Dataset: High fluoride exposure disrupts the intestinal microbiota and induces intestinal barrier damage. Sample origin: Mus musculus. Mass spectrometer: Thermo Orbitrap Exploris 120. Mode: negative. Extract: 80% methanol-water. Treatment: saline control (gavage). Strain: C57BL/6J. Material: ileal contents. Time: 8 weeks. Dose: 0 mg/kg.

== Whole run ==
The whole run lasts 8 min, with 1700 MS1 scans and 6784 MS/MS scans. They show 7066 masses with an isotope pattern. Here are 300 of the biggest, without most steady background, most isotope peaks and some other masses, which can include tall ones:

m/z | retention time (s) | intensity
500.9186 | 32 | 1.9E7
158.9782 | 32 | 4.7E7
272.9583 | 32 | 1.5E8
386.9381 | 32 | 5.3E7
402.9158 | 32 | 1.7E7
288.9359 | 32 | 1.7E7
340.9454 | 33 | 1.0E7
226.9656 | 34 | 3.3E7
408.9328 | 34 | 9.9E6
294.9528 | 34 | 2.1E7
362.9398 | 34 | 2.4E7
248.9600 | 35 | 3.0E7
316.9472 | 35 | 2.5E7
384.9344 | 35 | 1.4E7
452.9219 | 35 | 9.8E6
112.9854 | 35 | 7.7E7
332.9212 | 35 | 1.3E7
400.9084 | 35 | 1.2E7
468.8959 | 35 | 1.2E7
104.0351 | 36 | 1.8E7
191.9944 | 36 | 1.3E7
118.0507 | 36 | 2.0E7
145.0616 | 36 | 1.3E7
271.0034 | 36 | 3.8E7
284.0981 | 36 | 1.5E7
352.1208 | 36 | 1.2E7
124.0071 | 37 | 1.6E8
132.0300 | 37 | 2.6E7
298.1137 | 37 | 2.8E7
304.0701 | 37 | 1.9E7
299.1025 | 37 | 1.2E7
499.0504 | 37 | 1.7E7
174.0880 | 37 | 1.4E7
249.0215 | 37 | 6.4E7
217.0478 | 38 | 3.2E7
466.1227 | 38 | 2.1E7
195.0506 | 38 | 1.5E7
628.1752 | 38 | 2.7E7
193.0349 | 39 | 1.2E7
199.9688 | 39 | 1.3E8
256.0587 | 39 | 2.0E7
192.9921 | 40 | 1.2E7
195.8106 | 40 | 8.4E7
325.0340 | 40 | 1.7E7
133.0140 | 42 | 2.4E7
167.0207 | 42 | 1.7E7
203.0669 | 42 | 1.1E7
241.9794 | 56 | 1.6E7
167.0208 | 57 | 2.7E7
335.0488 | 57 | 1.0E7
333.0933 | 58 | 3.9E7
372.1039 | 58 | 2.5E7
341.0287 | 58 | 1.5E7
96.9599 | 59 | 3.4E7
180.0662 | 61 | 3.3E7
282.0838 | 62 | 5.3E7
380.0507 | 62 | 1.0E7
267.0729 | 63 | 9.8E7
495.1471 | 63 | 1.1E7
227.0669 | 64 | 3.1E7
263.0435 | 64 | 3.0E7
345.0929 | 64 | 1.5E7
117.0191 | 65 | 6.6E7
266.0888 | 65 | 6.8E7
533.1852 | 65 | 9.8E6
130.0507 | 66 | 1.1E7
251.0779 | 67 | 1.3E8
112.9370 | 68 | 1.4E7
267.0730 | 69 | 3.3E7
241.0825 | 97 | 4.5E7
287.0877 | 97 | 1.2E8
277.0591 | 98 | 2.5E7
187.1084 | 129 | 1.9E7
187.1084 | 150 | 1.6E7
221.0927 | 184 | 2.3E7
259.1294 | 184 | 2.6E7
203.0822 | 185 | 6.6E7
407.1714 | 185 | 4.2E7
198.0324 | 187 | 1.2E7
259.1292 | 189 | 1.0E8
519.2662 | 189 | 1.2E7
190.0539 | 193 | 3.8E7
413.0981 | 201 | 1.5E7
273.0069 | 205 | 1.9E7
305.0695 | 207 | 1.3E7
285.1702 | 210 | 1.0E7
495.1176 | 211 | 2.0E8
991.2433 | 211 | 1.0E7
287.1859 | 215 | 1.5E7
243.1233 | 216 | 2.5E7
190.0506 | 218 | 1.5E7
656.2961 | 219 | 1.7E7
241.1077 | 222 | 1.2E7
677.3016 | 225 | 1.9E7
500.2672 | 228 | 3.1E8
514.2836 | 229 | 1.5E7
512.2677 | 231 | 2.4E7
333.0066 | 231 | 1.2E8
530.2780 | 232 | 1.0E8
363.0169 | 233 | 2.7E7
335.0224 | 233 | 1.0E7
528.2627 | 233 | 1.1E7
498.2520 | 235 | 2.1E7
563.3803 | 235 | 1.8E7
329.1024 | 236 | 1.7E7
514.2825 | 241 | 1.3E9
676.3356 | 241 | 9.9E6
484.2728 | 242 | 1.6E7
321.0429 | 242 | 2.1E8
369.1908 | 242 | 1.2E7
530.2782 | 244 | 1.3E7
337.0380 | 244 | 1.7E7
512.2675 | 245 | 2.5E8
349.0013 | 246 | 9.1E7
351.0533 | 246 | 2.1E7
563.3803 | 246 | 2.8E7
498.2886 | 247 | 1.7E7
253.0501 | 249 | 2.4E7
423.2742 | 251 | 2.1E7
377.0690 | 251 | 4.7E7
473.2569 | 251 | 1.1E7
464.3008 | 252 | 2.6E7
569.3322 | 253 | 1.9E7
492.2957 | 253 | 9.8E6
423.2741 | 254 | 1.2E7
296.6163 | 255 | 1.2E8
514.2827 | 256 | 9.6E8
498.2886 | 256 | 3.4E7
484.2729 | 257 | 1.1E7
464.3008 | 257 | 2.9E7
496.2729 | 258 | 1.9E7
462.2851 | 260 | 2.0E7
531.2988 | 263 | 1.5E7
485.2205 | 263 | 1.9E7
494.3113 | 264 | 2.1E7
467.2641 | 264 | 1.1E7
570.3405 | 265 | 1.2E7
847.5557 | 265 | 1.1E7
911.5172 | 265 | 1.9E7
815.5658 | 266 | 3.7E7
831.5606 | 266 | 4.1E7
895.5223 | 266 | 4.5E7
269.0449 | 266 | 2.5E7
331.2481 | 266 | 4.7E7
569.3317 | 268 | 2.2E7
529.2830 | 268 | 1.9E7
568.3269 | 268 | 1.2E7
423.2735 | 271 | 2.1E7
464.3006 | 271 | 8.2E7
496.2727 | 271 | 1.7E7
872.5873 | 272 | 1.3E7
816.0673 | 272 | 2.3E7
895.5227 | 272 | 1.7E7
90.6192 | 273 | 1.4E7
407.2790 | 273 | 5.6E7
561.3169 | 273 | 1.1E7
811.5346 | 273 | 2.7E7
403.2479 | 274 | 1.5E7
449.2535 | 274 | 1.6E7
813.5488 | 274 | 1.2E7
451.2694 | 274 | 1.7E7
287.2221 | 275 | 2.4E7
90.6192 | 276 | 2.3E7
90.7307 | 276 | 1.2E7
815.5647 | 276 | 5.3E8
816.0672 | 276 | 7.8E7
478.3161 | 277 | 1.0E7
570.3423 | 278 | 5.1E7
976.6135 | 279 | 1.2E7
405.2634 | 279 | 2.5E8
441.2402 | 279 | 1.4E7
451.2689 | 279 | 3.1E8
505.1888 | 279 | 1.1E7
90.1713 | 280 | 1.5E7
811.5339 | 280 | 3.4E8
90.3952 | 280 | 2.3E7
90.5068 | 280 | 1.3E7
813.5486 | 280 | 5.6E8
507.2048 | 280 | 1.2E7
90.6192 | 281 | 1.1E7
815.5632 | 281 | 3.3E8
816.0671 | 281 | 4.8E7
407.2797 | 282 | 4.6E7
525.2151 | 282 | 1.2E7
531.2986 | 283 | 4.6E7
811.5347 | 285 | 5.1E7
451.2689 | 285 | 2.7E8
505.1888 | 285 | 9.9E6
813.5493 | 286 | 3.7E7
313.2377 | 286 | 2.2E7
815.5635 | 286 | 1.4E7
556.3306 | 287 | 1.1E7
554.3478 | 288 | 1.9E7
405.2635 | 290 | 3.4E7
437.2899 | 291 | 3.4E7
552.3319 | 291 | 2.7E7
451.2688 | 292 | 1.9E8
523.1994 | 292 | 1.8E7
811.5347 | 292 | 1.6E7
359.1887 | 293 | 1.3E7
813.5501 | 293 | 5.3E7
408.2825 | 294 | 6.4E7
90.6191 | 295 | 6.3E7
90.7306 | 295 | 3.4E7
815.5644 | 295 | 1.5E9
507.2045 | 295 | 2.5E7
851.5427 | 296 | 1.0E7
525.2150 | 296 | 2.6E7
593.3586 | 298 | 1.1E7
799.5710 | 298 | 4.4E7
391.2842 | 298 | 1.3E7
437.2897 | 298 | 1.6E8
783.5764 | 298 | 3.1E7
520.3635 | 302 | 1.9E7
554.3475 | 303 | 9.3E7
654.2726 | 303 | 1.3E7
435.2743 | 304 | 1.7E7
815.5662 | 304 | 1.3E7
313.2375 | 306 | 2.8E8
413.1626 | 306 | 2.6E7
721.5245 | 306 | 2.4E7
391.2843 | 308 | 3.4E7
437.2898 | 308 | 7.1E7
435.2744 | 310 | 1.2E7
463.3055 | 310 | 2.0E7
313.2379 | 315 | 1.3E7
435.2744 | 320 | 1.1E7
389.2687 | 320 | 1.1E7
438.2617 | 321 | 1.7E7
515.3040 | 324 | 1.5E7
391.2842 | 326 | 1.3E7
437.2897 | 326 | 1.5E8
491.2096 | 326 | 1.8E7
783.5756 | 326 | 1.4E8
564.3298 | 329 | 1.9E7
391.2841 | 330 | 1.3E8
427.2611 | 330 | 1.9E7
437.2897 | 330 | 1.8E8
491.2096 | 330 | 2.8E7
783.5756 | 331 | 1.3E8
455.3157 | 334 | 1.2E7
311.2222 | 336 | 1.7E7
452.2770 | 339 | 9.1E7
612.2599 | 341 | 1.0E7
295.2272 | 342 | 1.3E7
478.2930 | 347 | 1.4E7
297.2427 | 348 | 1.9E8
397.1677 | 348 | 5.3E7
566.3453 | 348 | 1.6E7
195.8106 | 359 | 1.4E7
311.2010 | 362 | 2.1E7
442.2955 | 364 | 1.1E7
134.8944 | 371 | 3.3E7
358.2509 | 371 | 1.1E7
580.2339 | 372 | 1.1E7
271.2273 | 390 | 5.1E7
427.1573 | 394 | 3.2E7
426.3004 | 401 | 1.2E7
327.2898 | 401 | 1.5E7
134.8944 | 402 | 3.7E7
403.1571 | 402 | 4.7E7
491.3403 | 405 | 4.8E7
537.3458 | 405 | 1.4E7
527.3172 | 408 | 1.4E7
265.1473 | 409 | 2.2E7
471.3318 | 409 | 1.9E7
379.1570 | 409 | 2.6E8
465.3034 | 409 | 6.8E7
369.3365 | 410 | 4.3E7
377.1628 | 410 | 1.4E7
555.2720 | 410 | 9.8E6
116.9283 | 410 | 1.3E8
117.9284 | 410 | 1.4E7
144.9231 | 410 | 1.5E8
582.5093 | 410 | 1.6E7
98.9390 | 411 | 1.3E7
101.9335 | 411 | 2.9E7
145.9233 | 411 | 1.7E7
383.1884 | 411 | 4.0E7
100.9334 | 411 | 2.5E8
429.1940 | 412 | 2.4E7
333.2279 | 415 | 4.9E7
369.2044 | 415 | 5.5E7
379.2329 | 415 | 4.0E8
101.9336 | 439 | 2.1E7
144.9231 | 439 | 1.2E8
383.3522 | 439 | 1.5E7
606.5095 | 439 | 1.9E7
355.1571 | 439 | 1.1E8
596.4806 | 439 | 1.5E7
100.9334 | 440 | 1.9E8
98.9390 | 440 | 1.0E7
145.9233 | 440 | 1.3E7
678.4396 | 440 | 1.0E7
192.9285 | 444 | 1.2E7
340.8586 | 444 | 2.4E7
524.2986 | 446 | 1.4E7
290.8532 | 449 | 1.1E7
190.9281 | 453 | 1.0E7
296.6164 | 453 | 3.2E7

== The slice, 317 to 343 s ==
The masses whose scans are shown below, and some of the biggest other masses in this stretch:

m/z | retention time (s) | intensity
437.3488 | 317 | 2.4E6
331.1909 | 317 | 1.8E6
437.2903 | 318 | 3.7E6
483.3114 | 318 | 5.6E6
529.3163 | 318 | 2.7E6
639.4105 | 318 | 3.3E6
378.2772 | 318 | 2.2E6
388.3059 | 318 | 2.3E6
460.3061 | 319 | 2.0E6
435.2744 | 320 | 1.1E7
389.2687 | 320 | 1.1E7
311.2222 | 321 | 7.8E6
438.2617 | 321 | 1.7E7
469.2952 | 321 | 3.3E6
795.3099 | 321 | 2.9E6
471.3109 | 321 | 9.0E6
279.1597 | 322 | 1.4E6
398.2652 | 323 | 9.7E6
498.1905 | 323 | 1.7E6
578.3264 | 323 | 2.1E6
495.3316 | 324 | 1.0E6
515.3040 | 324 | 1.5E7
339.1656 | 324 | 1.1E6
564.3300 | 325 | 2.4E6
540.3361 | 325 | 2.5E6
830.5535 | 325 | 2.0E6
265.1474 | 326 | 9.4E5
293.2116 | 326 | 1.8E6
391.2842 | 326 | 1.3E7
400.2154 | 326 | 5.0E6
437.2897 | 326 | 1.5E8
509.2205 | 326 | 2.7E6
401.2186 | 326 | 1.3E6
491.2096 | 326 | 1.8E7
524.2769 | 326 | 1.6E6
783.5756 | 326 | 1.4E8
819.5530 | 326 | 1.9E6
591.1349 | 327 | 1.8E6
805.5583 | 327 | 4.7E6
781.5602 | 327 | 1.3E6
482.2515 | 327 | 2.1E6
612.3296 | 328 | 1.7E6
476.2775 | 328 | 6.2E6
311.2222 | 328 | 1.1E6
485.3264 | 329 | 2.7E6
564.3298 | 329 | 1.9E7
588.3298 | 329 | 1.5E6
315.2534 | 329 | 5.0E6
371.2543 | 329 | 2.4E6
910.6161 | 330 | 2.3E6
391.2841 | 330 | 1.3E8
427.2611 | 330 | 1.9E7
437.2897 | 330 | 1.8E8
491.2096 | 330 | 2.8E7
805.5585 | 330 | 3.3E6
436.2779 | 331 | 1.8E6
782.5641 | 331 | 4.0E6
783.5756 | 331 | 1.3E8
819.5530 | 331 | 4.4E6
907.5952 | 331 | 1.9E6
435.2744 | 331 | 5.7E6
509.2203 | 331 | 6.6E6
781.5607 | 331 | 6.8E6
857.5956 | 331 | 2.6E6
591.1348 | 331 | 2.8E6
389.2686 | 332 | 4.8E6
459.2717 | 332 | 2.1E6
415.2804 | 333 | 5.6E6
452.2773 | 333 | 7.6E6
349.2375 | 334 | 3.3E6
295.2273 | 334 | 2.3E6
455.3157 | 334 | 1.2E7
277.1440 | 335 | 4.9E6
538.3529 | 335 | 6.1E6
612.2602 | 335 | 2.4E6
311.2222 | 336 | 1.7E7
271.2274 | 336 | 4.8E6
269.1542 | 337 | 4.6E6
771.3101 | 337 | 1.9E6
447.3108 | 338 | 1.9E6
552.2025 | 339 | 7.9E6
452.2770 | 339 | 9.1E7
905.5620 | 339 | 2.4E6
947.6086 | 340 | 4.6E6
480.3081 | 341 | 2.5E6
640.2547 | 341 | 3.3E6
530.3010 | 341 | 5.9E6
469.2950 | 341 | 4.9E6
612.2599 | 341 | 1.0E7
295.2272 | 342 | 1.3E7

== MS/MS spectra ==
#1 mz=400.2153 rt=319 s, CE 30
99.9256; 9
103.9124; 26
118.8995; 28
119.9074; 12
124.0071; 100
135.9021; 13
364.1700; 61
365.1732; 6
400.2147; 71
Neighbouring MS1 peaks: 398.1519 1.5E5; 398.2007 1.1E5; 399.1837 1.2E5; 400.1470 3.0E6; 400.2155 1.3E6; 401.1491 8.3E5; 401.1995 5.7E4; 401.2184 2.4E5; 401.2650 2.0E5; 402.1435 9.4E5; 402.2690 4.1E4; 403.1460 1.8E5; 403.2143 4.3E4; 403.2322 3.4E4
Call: Candidate ion formulas, none certain: C20H34NO5S-, score 0.22. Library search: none. The spectrum may be mixed.

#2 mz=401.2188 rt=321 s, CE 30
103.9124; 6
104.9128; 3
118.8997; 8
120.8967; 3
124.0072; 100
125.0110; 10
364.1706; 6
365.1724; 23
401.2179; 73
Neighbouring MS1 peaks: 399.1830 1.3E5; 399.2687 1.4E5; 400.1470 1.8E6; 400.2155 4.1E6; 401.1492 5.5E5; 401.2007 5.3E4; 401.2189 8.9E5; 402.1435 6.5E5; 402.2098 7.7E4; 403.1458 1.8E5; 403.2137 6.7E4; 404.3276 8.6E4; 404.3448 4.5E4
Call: Best ion formula, uncertain: C20H34NO5S-. Estimated probability 0.76. Class: Fatty Acyls. What was isolated is the M+1 isotope of that ion.

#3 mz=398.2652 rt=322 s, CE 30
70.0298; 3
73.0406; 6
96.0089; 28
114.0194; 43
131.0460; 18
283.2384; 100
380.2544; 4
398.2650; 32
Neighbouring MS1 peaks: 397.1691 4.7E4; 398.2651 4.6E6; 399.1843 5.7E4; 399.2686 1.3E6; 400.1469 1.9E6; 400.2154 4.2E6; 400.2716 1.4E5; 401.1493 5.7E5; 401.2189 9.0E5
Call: Ion formula C20H36N3O5-; adduct and structure open. Estimated probability 1.00.
Peaks: 73.0406: C2H5N2O- | 96.0089: C4H2NO2- | 114.0194: C4H4NO3- | 131.0460: C4H7N2O3- | 283.2384: C16H31N2O2- loss of C4H5NO3 | 398.2650: C20H36N3O5- precursor

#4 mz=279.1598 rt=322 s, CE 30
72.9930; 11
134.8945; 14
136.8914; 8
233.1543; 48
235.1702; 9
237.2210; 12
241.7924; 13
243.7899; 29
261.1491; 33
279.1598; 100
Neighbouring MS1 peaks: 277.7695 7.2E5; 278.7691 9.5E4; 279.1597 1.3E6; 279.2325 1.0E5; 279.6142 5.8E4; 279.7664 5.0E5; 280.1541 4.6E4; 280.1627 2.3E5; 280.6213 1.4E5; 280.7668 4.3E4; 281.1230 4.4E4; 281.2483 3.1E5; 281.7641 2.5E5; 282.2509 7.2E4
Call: Ion formula C16H23O4-; adduct and structure open. Estimated probability 1.00.
Peaks: 72.9930: C2HO3- | 233.1543: C15H21O2- loss of CH2O2 | 235.1702: C15H23O2- loss of CO2 | 261.1491: C16H21O3- loss of H2O | 279.1598: C16H23O4- precursor

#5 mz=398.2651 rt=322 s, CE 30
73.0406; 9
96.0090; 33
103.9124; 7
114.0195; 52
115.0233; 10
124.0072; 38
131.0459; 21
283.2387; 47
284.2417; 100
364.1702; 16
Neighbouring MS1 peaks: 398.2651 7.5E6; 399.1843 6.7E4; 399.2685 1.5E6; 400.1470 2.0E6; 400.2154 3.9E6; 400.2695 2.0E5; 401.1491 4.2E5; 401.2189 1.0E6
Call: Ion formula C20H36N3O5-; adduct and structure open.

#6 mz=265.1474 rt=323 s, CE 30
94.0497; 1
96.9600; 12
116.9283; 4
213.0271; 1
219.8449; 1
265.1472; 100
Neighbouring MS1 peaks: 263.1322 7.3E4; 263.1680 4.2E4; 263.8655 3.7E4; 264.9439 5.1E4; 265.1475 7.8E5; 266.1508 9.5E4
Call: Best ion formula, uncertain: C12H25O4S-. Estimated probability 0.58. Class: Organic sulfuric acids and derivatives.
Peaks: 96.9600: HO4S- loss of C12H24 | 265.1472: C12H25O4S- precursor

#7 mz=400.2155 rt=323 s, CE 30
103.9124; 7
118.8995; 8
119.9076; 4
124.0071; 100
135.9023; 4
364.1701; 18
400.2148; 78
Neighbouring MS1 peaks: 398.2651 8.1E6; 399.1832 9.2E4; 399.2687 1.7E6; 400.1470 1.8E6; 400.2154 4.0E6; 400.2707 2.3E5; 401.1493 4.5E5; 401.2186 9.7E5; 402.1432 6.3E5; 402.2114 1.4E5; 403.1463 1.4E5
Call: Best ion formula, uncertain: C20H34NO5S-. Estimated probability 0.78. Class: Fatty Acyls.
Peaks: 124.0071: C2H6NO3S- | 364.1701: C20H28O4S-• | 400.2148: C20H34NO5S- precursor

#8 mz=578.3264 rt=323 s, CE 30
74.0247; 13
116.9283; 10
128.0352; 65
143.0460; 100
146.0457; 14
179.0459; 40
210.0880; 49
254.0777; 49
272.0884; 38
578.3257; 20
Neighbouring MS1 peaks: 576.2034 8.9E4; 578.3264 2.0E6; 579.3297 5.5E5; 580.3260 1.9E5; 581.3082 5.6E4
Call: Likely CC(C)=CCCC(C)=CCCC(C)=CCCC(C)=CCSCC(NC(=O)CCC(N)C(=O)O)C(=O)NCC(=O)O or a close isomer (C30H49N3O6S, [M-H]-). Estimated probability 0.73. Class: Carboxylic acids and derivatives.
Peaks: 74.0247: C2H4NO2- | 128.0352: C5H6NO3- | 143.0460: C5H7N2O3- | 146.0457: C5H8NO4- | 179.0459: C8H7N2O3- | 210.0880: C9H12N3O3- | 254.0777: C10H12N3O5- | 272.0884: C10H14N3O6- | 578.3257: C30H48N3O6S- precursor

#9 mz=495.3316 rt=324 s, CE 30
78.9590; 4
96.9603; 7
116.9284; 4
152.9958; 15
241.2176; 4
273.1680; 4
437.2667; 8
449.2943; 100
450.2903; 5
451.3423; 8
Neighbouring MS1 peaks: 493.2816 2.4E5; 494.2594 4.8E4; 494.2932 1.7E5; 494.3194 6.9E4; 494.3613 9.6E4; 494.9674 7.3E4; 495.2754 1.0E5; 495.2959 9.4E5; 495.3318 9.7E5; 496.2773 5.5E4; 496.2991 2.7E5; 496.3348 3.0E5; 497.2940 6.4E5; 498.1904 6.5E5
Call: Ion formula C28H47O7-; adduct and structure open. This scan alone may not settle the call. The spectrum may be mixed.

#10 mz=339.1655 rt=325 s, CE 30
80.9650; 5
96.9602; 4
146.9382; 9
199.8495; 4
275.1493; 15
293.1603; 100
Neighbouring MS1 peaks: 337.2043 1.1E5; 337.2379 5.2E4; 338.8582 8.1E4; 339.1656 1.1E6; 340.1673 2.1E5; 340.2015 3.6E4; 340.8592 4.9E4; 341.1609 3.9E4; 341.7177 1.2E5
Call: Neutral losses: CH2O2 to 293.1603, CH2O2 + H2O to 275.1493. Candidate ion formulas, none certain: C14H27O9-, score 0.92. Under C14H27O9-: fragments: 293.1603 C13H25O7-, 275.1493 C13H23O6-. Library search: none.

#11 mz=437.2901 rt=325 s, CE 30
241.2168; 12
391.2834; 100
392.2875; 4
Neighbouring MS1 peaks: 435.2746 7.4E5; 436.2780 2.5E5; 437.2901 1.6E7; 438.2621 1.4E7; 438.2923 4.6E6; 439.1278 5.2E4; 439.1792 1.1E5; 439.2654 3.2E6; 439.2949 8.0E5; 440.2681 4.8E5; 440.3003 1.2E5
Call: Ion formula C25H41O6-; adduct and structure open.

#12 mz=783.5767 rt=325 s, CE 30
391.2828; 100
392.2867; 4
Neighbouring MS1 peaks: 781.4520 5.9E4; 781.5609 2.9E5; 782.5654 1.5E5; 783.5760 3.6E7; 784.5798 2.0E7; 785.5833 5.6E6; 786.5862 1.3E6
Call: Comes out with scan 11, and the two masses fit one molecule, C24H40O4, as [M+HCOO]- there and [2M-H]- here. The ion is then C48H79O8-.

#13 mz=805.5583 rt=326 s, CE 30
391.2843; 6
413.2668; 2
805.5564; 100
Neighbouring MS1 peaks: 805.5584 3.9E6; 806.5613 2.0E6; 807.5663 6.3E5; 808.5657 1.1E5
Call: Appears at about the same time as scan 11, and the two masses fit one molecule, C24H40O4, as [M+HCOO]- there and [2M+Na-2H]- here. The ion is then C48H78NaO8-.
Peaks: 391.2843: C24H39O4- | 413.2668: C24H38NaO4- | 805.5564: C48H78NaO8- precursor

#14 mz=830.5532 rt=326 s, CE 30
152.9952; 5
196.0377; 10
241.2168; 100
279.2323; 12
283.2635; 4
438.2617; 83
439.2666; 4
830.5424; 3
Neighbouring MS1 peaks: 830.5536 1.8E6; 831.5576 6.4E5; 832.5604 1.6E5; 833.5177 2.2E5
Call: Best ion formula, uncertain: C44H81NO11P-. Estimated probability 0.51.
Peaks: 152.9952: C3H6O5P- | 196.0377: C5H11NO5P- | 241.2168: C15H29O2- | 279.2323: C18H31O2- | 438.2617: C20H41NO7P-

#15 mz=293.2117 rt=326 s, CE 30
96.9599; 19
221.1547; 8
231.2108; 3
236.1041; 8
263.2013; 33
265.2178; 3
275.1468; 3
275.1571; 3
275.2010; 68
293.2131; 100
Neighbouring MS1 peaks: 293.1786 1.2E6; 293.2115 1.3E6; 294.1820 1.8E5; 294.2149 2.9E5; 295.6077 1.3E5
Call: A weak lead: FA 18:3;O, C18H30O3, [M-H]-. Estimated probability 0.55.
Peaks: 221.1547: C14H21O2- loss of C4H8O | 231.2108: C17H27- loss of CH2O3 | 263.2013: C17H27O2- loss of CH2O | 275.2010: C18H27O2- loss of H2O | 293.2131: C18H29O3- precursor

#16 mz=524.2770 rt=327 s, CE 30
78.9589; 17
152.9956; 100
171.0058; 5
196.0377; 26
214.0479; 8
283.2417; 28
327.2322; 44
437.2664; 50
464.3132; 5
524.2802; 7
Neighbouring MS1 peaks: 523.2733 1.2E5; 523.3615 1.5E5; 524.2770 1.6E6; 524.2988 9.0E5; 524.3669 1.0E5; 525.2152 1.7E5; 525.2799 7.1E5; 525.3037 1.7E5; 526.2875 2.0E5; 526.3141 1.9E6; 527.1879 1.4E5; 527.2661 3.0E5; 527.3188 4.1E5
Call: [M-H]- of LPE 22:6, C27H44NO7P (rule-based lipid annotation).
Peaks: 78.9589: O3P- | 152.9956: C3H6O5P- | 171.0058: C3H8O6P- | 196.0377: C5H11NO5P- | 214.0479: C5H13NO6P- | 283.2417: C21H31- | 327.2322: C22H31O2- loss of C5H12NO5P | 524.2802: C27H43NO7P- precursor

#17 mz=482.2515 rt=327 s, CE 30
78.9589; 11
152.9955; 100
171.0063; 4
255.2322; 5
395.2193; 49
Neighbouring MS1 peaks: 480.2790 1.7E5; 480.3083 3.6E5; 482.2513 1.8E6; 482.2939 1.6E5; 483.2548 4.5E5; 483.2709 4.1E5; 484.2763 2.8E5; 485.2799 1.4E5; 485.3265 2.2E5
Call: A weak lead: LPS 15:0, C21H42NO9P, [M-H]-. Estimated probability 0.54.
Peaks: 78.9589: O3P- | 152.9955: C3H6O5P- | 171.0063: C3H8O6P- | 255.2322: C16H31O2- | 395.2193: C18H36O7P- loss of C3H5NO2

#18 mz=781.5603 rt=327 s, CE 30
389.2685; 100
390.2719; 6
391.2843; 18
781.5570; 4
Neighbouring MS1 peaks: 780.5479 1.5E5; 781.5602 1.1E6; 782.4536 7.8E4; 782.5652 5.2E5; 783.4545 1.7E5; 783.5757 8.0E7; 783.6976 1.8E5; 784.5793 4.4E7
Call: Best ion formula, uncertain: C48H77O8-. Estimated probability 0.60.
Peaks: 389.2685: C24H37O4- | 391.2843: C24H39O4- | 781.5570: C48H77O8- precursor
Chance of each structure for C48H78O8 [M-H]-: 0.15 CC(CCC(=O)OC1CCC2(C)C(C1)CC(O)C1C2CC(O)C2(C)C(C(C)CCC(=O)O)CCC12)C1CCC2C3C(O)CC4CC(O)CCC4(C)C3CCC12C | 0.04 CC(CCC(=O)O)C1CCC2C3C(O)CC4CC(OC(=O)CCC(C)C5CCC6C7C(O)CC8CC(O)CCC8(C)C7CC(O)C56C)CCC4(C)C3CCC12C | 0.04 CC(CCC(=O)OC1CCC2(C)C(C1)CC(O)C1C2CC(O)C2(C)C(C(C)CCC(=O)O)CCC12)C1CCC2C3CCC4CC(O)CCC4(C)C3CC(O)C12C | 0.77 none of these

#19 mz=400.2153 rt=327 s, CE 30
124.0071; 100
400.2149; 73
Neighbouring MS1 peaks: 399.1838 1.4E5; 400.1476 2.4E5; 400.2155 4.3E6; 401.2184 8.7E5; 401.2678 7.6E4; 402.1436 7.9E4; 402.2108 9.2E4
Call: Best ion formula, uncertain: C20H34NO5S-. Estimated probability 0.78. Class: Fatty Acyls.
Peaks: 124.0071: C2H6NO3S- | 400.2149: C20H34NO5S- precursor

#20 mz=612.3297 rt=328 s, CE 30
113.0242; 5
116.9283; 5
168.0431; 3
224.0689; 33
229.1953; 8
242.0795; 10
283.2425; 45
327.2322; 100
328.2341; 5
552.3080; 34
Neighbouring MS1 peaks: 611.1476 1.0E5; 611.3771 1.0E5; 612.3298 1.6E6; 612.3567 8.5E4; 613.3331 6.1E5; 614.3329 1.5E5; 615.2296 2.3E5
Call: Level 3: LPC 22:6 | C30H50NO7P | [M+HCOO]-.
Peaks: 113.0242: C5H5O3- | 224.0689: C7H15NO5P- | 229.1953: C17H25- | 242.0795: C7H17NO6P- | 283.2425: C21H31- | 327.2322: C22H31O2- | 552.3080: C29H47NO7P- loss of C2H4O2

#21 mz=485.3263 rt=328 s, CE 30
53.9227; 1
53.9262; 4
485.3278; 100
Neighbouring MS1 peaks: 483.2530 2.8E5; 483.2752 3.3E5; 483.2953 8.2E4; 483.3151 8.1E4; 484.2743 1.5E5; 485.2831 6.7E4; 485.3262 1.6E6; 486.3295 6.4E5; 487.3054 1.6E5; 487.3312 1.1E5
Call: Best ion formula, uncertain: C30H45O5-. This ion alone may not settle the call.

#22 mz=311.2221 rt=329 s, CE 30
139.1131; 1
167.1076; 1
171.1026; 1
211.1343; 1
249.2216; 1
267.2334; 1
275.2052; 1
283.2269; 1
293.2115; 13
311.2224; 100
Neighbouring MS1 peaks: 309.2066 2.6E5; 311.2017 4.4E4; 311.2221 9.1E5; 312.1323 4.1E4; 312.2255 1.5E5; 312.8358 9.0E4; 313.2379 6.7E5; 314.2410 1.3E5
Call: A weak lead: FA 18:2;O2, C18H32O4, [M-H]-. Estimated probability 0.58.
Peaks: 139.1131: C9H15O- loss of C9H16O3 | 167.1076: C10H15O2- loss of C8H16O2 | 171.1026: C9H15O3- loss of C9H16O | 211.1343: C12H19O3- loss of C6H12O | 249.2216: C17H29O- loss of CH2O3 | 267.2334: C17H31O2- loss of CO2 | 283.2269: C17H31O3- loss of CO | 293.2115: C18H29O3- loss of H2O | 311.2224: C18H31O4- precursor

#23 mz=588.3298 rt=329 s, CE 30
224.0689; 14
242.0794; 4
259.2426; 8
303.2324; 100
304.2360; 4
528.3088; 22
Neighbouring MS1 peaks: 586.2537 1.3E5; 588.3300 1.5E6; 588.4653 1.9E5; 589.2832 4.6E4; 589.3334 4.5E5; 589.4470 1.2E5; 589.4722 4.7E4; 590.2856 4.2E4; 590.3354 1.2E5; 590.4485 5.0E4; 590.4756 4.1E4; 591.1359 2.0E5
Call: Lipid: LPC 20:4 (C28H50NO7P, [M+HCOO]-). Double-bond position and branching are not determined.
Peaks: 224.0689: C7H15NO5P- | 259.2426: C19H31- | 303.2324: C20H31O2- | 528.3088: C27H47NO7P- loss of C2H4O2

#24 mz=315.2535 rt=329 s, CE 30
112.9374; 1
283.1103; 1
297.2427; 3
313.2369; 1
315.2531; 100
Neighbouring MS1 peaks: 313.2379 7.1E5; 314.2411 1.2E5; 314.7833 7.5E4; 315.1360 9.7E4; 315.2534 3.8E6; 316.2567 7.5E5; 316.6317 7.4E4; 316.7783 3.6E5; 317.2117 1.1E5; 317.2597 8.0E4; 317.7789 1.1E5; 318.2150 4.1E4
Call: Likely formula C18H36O4 ([M-H]-, ion C18H35O4-). Estimated probability 0.95.
Peaks: 297.2427: C18H33O3- loss of H2O | 315.2531: C18H35O4- precursor
Chance of each structure for C18H36O4 [M-H]-: 0.26 9,12-dihydroxy stearic acid, CCCCCCC(O)CCC(O)CCCCCCCC(=O)O | 0.07 11,12-dihydroxyoctadecanoic acid, CCCCCCC(O)C(O)CCCCCCCCCC(=O)O | 0.07 10,11-dihydroxy stearic acid, CCCCCCCC(O)C(O)CCCCCCCCC(=O)O | 0.06 10,13-dihydroxyoctadecanoic acid, CCCCCC(O)CCC(O)CCCCCCCCC(=O)O | 0.05 13,14-dihydroxy-octadecanoic acid, CCCCC(O)C(O)CCCCCCCCCCCC(=O)O | 0.49 none of these

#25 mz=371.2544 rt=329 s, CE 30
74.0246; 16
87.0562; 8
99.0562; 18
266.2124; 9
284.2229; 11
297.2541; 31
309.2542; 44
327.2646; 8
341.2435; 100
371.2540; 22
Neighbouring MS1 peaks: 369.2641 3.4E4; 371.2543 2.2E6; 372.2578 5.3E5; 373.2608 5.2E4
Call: [M-H]- of C19H36N2O5; a weak lead is CCCCCCCCCCCCCC(=O)NCC(=O)NC(CO)C(=O)O or something close to it. Estimated probability 0.53. Class: Carboxylic acids and derivatives.
Peaks: 74.0246: C2H4NO2- | 87.0562: C3H7N2O- | 99.0562: C4H7N2O- | 266.2124: C16H28NO2- loss of C3H7NO3 | 284.2229: C16H30NO3- loss of C3H5NO2 | 297.2541: C17H33N2O2- loss of C2H2O3 | 309.2542: C18H33N2O2- loss of CH2O3 | 327.2646: C18H35N2O3- loss of CO2 | 341.2435: C18H33N2O4- loss of CH2O | 371.2540: C19H35N2O5- precursor

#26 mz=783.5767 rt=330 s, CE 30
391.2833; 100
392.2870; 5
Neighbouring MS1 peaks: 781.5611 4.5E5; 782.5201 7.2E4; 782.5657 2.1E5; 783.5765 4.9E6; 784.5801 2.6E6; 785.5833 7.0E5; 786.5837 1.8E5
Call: Ion formula C48H79O8-; adduct and structure open.

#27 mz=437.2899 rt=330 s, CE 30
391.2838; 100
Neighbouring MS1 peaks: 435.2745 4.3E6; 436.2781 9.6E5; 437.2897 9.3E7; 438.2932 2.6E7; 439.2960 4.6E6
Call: Ion formula C25H41O6-; adduct and structure open. Estimated probability 1.00. Class: Steroids and steroid derivatives.
Peaks: 391.2838: C24H39O4- loss of CH2O2

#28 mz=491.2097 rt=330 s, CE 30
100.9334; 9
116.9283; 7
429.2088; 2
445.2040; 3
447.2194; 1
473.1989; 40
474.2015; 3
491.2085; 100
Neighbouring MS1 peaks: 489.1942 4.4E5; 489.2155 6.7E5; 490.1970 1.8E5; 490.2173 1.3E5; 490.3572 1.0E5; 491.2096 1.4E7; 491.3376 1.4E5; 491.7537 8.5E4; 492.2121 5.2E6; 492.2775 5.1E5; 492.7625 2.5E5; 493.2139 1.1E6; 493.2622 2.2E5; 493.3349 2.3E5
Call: Neutral losses: H2O to 473.1989. Candidate ion formulas, none certain: C26H35O7S-, score 0.32. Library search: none.

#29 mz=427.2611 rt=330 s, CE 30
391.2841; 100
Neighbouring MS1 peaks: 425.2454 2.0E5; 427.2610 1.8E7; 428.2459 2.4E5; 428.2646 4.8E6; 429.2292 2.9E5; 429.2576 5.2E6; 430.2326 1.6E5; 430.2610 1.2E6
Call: Comes out with scan 27, and the two masses fit one molecule, C24H40O4, as [M+HCOO]- there and [M+Cl]- here. The ion is then C24H40ClO4-.
Peaks: 391.2841: C24H39O4- loss of HCl
Chance of each structure for C24H40O4 [M+Cl]-: 0.41 ChenoDeoxyCholic acid, CC(CCC(=O)O)C1CCC2C3C(O)CC4CC(O)CCC4(C)C3CCC12C | 0.22 Deoxycholic acid, CC(CCC(=O)O)C1CCC2C3CCC4CC(O)CCC4(C)C3CC(O)C12C | 0.06 Hyodeoxycholic acid, CC(CCC(=O)O)C1CCC2C3CC(O)C4CC(O)CCC4(C)C3CCC12C | 0.31 none of these

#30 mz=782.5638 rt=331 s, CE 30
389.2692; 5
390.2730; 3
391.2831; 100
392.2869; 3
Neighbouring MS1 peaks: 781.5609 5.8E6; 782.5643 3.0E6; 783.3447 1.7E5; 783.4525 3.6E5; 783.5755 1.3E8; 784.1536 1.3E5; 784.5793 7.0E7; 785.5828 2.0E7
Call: Best ion formula, uncertain: C48H77O8-. What was isolated is the M+1 isotope of that ion.

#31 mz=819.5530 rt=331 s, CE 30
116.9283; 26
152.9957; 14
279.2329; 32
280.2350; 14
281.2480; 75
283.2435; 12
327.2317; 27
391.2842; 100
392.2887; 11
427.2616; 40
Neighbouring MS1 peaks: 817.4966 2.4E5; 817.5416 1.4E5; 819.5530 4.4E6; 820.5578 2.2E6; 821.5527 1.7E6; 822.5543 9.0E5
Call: Comes out with scan 26, and together they fit one molecule, C48H80O8, as [M-H]- there and [M+Cl]- here. The ion is then C48H80ClO8-.
Peaks: 152.9957: C4H6ClO4- | 279.2329: C18H31O2- | 281.2480: C18H33O2- | 283.2435: C21H31- | 327.2317: C22H31O2- | 391.2842: C24H39O4- | 427.2616: C24H40ClO4-

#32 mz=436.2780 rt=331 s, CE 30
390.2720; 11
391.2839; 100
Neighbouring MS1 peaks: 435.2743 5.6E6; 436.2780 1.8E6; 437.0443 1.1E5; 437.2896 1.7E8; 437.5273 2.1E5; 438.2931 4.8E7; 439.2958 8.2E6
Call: Ion formula C25H39O6-; adduct and structure open. What was isolated is the M+1 isotope of that ion. Estimated probability 0.94.

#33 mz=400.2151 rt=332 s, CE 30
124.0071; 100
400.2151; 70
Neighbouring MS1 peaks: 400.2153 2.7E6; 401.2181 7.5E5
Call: Best ion formula, uncertain: C20H34NO5S-. Estimated probability 0.78.
Peaks: 124.0071: C2H6NO3S- | 400.2151: C20H34NO5S- precursor

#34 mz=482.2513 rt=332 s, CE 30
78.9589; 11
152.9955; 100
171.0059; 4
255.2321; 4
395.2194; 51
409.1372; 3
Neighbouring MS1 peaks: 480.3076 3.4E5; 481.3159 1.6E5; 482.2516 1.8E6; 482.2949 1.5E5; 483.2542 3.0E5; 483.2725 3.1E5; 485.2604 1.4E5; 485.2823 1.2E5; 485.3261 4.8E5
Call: A weak lead: LPS 15:0, C21H42NO9P, [M-H]-. Estimated probability 0.54.
Peaks: 78.9589: O3P- | 152.9955: C3H6O5P- | 171.0059: C3H8O6P- | 395.2194: C18H36O7P- loss of C3H5NO2

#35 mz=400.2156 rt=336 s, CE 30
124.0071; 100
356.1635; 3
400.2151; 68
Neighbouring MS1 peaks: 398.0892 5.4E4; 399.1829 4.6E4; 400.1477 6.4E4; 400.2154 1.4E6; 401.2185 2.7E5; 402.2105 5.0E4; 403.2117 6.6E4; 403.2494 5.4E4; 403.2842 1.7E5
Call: Best ion formula, uncertain: C20H34NO5S-. Estimated probability 0.78. Class: Fatty Acyls.
Peaks: 124.0071: C2H6NO3S- | 400.2151: C20H34NO5S- precursor

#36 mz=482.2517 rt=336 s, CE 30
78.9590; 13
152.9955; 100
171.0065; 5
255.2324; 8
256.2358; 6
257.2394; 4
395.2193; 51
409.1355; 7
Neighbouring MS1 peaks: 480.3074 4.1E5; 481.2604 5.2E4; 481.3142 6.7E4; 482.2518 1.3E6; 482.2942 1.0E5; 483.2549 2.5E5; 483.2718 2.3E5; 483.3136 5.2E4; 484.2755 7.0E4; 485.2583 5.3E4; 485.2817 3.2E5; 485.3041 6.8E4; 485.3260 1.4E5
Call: A weak lead: LPS 15:0, C21H42NO9P, [M-H]-. Estimated probability 0.54.
Peaks: 78.9590: O3P- | 152.9955: C3H6O5P- | 171.0065: C3H8O6P- | 255.2324: C16H31O2- | 395.2193: C18H36O7P- loss of C3H5NO2

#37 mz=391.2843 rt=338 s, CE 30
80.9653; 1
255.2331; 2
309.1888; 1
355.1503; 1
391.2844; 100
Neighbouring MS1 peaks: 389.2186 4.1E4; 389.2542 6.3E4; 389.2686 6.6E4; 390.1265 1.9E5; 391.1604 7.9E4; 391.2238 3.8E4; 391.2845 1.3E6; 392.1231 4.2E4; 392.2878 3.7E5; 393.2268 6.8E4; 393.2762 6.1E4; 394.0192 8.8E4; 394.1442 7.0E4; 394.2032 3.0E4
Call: Comes out with scan 29, and the two masses fit one molecule, C24H40O4, as [M+Cl]- there and [M-H]- here. That would make the ion C24H39O4-.

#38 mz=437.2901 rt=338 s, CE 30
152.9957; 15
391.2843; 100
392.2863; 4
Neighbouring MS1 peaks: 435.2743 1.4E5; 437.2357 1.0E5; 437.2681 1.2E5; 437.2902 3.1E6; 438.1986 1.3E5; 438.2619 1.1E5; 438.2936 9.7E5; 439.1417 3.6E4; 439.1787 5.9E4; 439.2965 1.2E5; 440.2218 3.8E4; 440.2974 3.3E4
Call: Comes out with scan 29, and the two masses fit one molecule, C24H40O4, as [M+Cl]- there and [M+HCOO]- here. That would make the ion C25H41O6-.
Peaks: 391.2843: C24H39O4- loss of CH2O2

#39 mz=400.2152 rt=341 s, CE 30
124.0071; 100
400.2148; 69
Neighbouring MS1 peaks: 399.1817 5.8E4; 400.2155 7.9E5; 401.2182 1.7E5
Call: Best ion formula, uncertain: C20H34NO5S-. Estimated probability 0.76. Class: Fatty Acyls. This scan alone may not settle the call.
Peaks: 124.0071: C2H6NO3S- | 400.2148: C20H34NO5S- precursor

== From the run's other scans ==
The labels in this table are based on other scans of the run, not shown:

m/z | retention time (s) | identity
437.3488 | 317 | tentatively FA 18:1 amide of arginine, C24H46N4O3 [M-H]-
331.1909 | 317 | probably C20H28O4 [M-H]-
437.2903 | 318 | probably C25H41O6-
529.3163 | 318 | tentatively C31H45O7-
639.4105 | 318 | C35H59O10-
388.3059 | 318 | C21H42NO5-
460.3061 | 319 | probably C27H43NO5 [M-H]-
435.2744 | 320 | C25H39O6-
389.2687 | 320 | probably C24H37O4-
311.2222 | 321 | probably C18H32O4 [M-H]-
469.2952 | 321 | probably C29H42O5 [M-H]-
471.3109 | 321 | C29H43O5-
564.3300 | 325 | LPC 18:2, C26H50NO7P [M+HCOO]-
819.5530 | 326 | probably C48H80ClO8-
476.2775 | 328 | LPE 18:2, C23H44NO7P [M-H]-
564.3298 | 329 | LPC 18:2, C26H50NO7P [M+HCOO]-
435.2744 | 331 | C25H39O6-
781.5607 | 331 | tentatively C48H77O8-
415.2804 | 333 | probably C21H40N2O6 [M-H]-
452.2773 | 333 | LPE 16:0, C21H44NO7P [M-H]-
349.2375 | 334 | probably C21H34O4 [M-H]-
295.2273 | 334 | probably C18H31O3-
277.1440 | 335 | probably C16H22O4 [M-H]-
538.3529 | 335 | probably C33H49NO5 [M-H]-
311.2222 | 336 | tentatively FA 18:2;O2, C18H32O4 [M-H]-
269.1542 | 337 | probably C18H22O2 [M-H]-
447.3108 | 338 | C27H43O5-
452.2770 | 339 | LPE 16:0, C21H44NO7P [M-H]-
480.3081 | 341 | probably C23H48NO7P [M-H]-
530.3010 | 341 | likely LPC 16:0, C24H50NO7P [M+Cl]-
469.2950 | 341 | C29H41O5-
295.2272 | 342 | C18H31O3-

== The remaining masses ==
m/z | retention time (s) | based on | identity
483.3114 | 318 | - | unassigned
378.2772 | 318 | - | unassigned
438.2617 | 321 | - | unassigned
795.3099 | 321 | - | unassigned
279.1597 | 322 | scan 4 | C16H23O4-
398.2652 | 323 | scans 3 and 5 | C20H36N3O5-
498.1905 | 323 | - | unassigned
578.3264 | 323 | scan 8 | likely CC(C)=CCCC(C)=CCCC(C)=CCCC(C)=CCSCC(NC(=O)CCC(N)C(=O)O)C(=O)NCC(=O)O or an isomer, C30H49N3O6S [M-H]-
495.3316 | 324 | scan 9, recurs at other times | probably C28H47O7- (the spectrum may be mixed) (perhaps background, or a peak's tail)
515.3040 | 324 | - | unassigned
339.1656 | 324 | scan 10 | unassigned
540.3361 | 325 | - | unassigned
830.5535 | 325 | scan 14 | tentatively C44H81NO11P-
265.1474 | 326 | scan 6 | tentatively C12H25O4S-
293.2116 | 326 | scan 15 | tentatively FA 18:3;O, C18H30O3 [M-H]-
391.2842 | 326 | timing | probably [M-H]- of the molecule that gives 437.2897 (C24H40O4)
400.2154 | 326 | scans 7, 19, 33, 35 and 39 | tentatively C20H34NO5S-
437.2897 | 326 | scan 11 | probably C25H41O6-, which with 391.2842, 783.5756 and 805.5583 fits [M+HCOO]- of C24H40O4
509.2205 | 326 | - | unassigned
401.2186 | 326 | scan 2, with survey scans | probably an isotope peak of 400.2154
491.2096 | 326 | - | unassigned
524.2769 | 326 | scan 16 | LPE 22:6, C27H44NO7P [M-H]-
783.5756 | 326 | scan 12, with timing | probably [2M-H]- of the molecule that gives 437.2897 (C24H40O4)
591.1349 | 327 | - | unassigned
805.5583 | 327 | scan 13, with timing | probably [2M+Na-2H]- of the molecule that gives 437.2897 (C24H40O4)
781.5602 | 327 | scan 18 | tentatively C48H77O8-
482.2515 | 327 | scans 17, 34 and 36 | tentatively LPS 15:0, C21H42NO9P [M-H]-
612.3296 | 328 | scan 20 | LPC 22:6, C30H50NO7P [M+HCOO]-
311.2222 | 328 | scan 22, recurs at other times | tentatively FA 18:2;O2, C18H32O4 [M-H]- (perhaps background, or a peak's tail)
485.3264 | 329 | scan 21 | tentatively C30H45O5-
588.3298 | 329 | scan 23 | LPC 20:4, C28H50NO7P [M+HCOO]-
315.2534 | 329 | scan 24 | probably C18H36O4 [M-H]-
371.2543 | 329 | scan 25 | tentatively CCCCCCCCCCCCCC(=O)NCC(=O)NC(CO)C(=O)O or an isomer, C19H36N2O5 [M-H]-
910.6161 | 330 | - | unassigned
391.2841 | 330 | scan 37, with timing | probably [M-H]- of the molecule that gives 427.2611 (C24H40O4)
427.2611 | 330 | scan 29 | probably C24H40O4 [M+Cl]-
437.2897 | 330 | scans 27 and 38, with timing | probably [M+HCOO]- of the molecule that gives 427.2611 (C24H40O4)
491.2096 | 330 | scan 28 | unassigned
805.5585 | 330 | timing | probably [2M+Na-2H]- of the molecule that gives 427.2611 (C24H40O4)
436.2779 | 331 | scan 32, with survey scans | probably an isotope peak of 435.2744
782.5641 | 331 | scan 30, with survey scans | probably an isotope peak of 781.5607
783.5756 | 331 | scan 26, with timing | probably [2M-H]- of the molecule that gives 427.2611 (C24H40O4)
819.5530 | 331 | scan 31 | probably C48H80ClO8-
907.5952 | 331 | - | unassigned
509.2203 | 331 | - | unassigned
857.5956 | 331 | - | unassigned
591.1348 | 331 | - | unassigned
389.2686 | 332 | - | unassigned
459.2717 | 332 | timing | probably [M-H+HCOONa]- of the molecule that gives 427.2611 (C24H40O4)
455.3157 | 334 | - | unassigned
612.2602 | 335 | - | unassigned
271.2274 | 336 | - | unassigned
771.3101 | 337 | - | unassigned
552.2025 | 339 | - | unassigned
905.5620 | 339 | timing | probably [2M-H]- of the molecule that gives 452.2770 (LPE 16:0)
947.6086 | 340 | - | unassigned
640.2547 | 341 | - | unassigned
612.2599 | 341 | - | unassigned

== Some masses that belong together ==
- At 326 s, 4 masses probably come from one molecule, C24H40O4: 437.2897 [M+HCOO]-, 391.2842 [M-H]-, 783.5756 [2M-H]- and 805.5583 [2M+Na-2H]-.
- At 330 s, 6 masses probably come from one molecule, C24H40O4: 427.2611 [M+Cl]-, 391.2841 [M-H]-, 437.2897 [M+HCOO]-, 459.2717 [M-H+HCOONa]-, 783.5756 [2M-H]- and 805.5585 [2M+Na-2H]-.
- At 339 s, 2 masses probably come from one molecule, LPE 16:0 (C21H44NO7P): 452.2770 [M-H]- and 905.5620 [2M-H]-.